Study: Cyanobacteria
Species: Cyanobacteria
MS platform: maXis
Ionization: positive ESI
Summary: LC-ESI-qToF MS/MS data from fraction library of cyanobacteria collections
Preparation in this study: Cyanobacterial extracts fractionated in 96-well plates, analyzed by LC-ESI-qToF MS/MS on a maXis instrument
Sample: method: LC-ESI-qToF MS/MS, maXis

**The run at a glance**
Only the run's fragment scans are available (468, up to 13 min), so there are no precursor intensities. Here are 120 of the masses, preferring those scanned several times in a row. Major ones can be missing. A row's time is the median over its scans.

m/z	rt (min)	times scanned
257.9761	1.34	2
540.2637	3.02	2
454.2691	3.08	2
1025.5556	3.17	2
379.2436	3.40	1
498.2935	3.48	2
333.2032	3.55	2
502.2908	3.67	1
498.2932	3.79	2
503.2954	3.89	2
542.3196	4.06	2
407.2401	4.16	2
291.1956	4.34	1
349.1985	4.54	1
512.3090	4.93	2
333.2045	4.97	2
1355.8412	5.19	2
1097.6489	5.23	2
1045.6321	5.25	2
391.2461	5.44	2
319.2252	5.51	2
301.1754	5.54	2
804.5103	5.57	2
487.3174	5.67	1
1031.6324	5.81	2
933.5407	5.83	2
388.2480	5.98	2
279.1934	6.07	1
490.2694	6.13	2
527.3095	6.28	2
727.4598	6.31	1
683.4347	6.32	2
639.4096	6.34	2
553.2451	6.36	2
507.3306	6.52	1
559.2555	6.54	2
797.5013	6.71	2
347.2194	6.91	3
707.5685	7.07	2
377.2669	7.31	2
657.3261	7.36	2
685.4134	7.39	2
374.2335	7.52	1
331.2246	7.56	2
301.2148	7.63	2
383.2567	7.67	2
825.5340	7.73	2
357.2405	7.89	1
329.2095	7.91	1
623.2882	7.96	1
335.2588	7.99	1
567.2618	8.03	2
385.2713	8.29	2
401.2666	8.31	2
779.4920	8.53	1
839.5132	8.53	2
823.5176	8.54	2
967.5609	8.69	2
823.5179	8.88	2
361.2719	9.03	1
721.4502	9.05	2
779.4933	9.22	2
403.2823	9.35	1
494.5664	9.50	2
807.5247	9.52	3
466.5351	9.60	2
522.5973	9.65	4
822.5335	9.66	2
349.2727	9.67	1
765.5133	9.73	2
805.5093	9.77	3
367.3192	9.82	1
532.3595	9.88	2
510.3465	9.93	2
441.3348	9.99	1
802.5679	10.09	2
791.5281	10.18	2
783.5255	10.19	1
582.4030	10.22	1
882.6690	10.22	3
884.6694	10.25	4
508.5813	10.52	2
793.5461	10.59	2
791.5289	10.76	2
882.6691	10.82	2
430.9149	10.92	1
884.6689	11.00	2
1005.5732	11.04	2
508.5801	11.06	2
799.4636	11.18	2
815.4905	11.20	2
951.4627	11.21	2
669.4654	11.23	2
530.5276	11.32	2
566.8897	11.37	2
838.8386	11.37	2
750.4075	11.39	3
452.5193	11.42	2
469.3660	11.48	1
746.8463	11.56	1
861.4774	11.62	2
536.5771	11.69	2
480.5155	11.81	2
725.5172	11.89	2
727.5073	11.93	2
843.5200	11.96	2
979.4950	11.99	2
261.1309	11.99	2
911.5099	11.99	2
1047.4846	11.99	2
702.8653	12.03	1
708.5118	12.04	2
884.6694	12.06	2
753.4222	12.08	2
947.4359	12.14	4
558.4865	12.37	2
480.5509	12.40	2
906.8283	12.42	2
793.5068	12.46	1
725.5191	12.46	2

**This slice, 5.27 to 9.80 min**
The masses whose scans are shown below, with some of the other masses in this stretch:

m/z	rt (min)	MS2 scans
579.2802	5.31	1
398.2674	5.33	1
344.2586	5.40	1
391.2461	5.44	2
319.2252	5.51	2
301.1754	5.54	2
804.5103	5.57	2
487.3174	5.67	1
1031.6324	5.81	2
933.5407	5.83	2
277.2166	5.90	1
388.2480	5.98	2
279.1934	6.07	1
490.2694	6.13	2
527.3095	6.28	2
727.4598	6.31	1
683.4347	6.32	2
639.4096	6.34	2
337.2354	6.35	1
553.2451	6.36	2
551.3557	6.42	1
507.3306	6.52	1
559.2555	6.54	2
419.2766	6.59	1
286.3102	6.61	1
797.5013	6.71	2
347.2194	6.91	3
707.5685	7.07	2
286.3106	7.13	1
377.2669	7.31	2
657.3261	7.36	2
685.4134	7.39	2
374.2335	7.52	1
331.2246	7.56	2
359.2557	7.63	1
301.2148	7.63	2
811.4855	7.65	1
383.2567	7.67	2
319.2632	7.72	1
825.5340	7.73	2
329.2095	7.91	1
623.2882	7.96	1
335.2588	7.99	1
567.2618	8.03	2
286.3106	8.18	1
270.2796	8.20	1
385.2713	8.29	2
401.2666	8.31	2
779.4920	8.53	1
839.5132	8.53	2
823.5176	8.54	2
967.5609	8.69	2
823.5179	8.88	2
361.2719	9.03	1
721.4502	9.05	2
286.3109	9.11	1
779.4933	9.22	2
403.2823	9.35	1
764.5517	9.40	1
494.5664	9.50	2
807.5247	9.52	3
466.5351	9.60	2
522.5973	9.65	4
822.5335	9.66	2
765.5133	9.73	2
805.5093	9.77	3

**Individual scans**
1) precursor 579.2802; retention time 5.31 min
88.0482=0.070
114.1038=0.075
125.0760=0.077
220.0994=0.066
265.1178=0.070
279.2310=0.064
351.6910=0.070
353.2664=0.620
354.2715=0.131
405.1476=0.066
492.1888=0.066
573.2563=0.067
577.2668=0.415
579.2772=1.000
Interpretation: Ion formula C25H48NaO11S+; adduct and structure open. Another ion of the same compound would help confirm this.

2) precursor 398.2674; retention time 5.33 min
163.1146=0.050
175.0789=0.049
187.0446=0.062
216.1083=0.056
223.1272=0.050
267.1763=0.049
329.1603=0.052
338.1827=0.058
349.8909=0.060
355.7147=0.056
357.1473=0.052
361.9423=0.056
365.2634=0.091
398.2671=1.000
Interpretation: Tentative composition C23H37NNaO3+. Another ion of the same compound would help confirm this.

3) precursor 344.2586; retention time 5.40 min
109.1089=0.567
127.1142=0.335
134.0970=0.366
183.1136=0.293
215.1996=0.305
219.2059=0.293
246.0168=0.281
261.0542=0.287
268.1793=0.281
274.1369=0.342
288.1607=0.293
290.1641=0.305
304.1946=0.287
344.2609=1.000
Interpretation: Tentative composition C22H34NO2+. This scan alone may not settle the call. Much of the strong signal is not assigned to this ion.

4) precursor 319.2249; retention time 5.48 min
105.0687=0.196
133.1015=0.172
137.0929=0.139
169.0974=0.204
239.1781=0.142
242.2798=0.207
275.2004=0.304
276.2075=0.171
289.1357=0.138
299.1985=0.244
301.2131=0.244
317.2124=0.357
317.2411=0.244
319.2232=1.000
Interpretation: Tentative composition C20H31O3+.

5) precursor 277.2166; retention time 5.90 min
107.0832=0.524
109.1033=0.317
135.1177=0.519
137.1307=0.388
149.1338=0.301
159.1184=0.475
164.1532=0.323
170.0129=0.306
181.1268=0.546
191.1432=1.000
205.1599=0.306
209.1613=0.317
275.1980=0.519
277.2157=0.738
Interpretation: Tentative composition C18H29O2+. Much of the strong signal is not assigned to this ion.

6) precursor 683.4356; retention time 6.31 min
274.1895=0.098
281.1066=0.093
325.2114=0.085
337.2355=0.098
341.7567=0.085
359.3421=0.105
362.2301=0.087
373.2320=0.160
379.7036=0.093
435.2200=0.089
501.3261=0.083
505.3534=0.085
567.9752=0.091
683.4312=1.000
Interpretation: Tentative composition C35H64NaO11+. Another ion of the same compound would help confirm this.

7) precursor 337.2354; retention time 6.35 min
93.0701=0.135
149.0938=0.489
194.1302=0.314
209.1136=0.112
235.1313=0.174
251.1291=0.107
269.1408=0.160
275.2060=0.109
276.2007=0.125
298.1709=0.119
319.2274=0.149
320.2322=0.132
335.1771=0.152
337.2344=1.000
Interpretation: Tentative composition C20H33O4+. This scan alone may not settle the call.

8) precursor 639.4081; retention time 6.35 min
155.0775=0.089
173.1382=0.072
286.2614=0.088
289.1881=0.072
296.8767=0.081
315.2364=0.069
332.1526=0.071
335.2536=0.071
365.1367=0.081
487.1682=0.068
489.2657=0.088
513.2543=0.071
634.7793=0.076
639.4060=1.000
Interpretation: Tentative composition C33H60NaO10+. Another ion of the same compound would help confirm this.

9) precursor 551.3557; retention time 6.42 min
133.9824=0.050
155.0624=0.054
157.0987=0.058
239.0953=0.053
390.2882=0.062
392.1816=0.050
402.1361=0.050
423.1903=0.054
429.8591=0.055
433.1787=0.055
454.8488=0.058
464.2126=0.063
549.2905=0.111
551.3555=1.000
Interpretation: Tentative composition C29H52NaO8+. Another ion of the same compound would help confirm this.

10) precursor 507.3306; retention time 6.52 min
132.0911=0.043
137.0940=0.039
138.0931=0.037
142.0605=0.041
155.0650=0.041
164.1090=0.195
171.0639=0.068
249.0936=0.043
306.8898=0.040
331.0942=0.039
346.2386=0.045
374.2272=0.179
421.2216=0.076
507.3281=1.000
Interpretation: Tentative composition C29H47O7+. This scan alone may not settle the call.

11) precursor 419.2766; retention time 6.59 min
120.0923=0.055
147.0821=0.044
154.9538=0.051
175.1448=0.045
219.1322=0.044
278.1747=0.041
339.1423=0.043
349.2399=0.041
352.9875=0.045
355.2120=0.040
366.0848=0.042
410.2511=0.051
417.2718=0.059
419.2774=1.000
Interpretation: Tentative composition C23H40NaO5+. Another ion of the same compound would help confirm this.

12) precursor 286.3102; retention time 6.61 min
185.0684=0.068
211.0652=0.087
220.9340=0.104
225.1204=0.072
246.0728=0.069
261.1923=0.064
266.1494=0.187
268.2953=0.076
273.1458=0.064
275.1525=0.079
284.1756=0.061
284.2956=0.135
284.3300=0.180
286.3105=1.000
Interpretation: Tentative composition C18H40NO+. This scan alone may not settle the call.

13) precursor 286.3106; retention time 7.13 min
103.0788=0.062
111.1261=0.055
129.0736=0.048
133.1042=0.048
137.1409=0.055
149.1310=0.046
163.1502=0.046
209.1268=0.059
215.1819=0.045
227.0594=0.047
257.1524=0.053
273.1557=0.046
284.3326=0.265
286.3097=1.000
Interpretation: Tentative composition C18H40NO+. This scan alone may not settle the call.

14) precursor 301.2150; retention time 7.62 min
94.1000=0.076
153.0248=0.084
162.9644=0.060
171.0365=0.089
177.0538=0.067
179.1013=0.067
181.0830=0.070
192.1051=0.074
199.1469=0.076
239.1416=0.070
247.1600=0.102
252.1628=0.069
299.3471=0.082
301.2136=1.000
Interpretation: Tentative composition C20H29O2+. This scan alone may not settle the call.

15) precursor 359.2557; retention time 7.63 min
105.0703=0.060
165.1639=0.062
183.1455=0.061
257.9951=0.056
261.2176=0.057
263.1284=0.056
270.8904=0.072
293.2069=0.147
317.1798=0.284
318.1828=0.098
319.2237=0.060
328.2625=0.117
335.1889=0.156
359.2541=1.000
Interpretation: Tentative composition C21H36NaO3+. Another ion of the same compound would help confirm this.

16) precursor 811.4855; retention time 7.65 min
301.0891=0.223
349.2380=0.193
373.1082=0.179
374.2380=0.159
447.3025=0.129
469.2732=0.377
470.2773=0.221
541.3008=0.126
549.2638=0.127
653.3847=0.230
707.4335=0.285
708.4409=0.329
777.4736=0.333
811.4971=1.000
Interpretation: Tentative composition C42H68N4NaO10+. Another ion of the same compound would help confirm this. Confidence 0.64.

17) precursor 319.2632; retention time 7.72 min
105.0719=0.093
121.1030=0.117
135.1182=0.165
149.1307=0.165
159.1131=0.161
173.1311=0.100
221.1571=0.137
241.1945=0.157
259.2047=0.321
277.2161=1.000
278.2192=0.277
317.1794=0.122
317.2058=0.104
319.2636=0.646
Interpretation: Tentative composition C21H35O2+. Confidence 0.87.
Peak assignments: m/z 319.2636 C21H35O2+ (precursor); m/z 277.2161 C18H29O2+ (C3H6 lost); m/z 259.2047 C18H27O+ (C3H8O lost); m/z 241.1945 C18H25+; m/z 173.1311 C13H17+; m/z 149.1307 C11H17+; m/z 135.1182 C10H15+; m/z 121.1030 C9H13+
Chance of each structure for C21H34O2 [M+H]+: 10% 3alpha-hydroxy-5alpha-pregnan-20-one, CC(=O)C1CCC2C3CCC4CC(O)CCC4(C)C3CCC12C; 9% CC(=O)C1CCC2C3CCC4CC(C)(O)CCC4C3CCC12C; 81% not listed

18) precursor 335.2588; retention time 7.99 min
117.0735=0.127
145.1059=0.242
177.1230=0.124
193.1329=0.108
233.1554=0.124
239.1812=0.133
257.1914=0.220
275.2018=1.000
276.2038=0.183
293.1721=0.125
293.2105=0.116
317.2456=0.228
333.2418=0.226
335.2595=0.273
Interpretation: Tentative composition C21H35O3+. Confidence 0.87.
Peak assignments: m/z 335.2595 C21H35O3+ (precursor); m/z 317.2456 C21H33O2+ (H2O lost); m/z 293.2105 C18H29O3+ (C3H6 lost); m/z 275.2018 C18H27O2+ (C3H8O lost); m/z 257.1914 C18H25O+; m/z 239.1812 C18H23+; m/z 233.1554 C15H21O2+

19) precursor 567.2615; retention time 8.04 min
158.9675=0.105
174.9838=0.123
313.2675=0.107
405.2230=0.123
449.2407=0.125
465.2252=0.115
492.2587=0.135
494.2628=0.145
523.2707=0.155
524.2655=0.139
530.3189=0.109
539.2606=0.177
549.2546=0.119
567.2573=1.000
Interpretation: Likely formula C33H34N4O5 ([M+H]+, ion C33H35N4O5+). Confidence 0.87. Class: Tetrapyrroles and derivatives. This scan alone may not settle the call.
Peak assignments: m/z 567.2573 C33H35N4O5+ (precursor); m/z 549.2546 C33H33N4O4+ (H2O lost); m/z 539.2606 C32H35N4O4+ (CO lost); m/z 523.2707 C32H35N4O3+ (CO2 lost); m/z 465.2252 C29H29N4O2+; m/z 405.2230 C30H29O+

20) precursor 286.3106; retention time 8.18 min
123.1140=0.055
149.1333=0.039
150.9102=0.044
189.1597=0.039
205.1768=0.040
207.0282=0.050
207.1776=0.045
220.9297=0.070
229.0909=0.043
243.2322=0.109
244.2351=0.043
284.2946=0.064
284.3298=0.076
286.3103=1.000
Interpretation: Tentative composition C18H40NO+. This scan alone may not settle the call.

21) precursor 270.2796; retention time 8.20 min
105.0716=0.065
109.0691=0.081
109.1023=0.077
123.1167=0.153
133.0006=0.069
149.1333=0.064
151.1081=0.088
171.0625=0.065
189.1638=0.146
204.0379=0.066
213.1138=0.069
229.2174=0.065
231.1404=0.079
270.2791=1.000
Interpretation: Tentative composition C17H36NO+. This scan alone may not settle the call.

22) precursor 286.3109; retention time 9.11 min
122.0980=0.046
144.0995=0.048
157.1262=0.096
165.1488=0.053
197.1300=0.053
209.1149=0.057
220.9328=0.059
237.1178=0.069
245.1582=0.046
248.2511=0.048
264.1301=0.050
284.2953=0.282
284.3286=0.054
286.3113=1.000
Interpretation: Tentative composition C18H40NO+. This scan alone may not settle the call.

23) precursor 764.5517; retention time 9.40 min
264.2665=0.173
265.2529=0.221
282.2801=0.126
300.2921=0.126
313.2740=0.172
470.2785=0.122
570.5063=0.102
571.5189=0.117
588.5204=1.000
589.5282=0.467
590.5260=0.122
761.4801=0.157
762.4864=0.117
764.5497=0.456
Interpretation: Tentative composition C38H79NNaO12+. Another ion of the same compound would help confirm this. Confidence 0.84.
Peak assignments: m/z 764.5497 C38H79NNaO12+ (precursor); m/z 588.5204 C34H70NO6+; m/z 570.5063 C34H68NO5+; m/z 313.2740 C19H37O3+; m/z 300.2921 C18H38NO2+; m/z 282.2801 C18H36NO+

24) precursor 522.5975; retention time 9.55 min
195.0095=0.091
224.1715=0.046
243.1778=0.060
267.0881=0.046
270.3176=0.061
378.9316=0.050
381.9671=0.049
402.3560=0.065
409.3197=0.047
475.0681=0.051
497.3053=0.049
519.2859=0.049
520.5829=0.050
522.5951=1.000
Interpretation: Tentative composition C36H76N+.

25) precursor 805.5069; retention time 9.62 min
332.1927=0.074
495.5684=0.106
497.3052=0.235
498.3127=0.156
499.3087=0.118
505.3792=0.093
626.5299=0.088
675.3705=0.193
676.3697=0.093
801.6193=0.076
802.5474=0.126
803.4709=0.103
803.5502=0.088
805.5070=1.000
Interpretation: Tentative composition C43H74NaO12+. This scan alone may not settle the call.

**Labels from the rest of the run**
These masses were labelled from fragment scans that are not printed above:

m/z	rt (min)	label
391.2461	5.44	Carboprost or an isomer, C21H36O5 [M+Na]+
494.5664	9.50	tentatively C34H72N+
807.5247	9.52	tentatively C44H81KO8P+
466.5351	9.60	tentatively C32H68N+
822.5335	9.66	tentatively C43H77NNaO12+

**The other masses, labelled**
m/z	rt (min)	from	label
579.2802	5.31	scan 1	probably C25H48NaO11S+
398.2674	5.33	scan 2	tentatively C23H37NNaO3+
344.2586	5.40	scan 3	tentatively C22H34NO2+ (the spectrum may be mixed)
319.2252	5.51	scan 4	tentatively C20H31O3+
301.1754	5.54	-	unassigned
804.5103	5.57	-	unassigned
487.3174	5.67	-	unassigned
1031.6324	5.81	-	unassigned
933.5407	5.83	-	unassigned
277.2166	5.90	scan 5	tentatively C18H29O2+ (the spectrum may be mixed)
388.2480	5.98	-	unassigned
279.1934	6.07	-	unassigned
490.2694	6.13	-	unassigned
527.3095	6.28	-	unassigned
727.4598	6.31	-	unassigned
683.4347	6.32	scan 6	tentatively C35H64NaO11+
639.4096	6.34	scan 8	tentatively C33H60NaO10+
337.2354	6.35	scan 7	tentatively C20H33O4+
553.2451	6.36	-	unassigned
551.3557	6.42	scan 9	tentatively C29H52NaO8+
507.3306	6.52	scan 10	tentatively C29H47O7+
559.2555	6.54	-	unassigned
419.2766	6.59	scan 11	tentatively C23H40NaO5+
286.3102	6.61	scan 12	tentatively C18H40NO+
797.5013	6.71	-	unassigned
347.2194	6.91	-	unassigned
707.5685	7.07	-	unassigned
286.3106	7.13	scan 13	tentatively C18H40NO+
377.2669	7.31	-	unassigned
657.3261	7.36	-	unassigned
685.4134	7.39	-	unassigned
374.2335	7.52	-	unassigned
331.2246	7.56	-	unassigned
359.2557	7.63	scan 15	tentatively C21H36NaO3+
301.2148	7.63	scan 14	tentatively C20H29O2+
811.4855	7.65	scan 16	tentatively C42H68N4NaO10+
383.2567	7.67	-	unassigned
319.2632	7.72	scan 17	tentatively C21H35O2+
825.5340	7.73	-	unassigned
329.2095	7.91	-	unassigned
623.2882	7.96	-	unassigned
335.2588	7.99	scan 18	tentatively C21H35O3+
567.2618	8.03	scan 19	probably C33H34N4O5 [M+H]+
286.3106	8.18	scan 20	tentatively C18H40NO+
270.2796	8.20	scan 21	tentatively C17H36NO+
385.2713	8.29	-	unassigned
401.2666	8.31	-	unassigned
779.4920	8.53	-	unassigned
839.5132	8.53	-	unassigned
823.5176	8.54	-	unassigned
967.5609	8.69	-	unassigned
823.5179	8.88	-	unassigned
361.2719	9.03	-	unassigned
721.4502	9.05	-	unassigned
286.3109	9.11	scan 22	tentatively C18H40NO+
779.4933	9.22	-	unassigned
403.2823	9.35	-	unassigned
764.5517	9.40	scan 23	tentatively C38H79NNaO12+
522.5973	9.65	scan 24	tentatively C36H76N+
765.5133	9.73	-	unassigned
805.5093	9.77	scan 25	tentatively C43H74NaO12+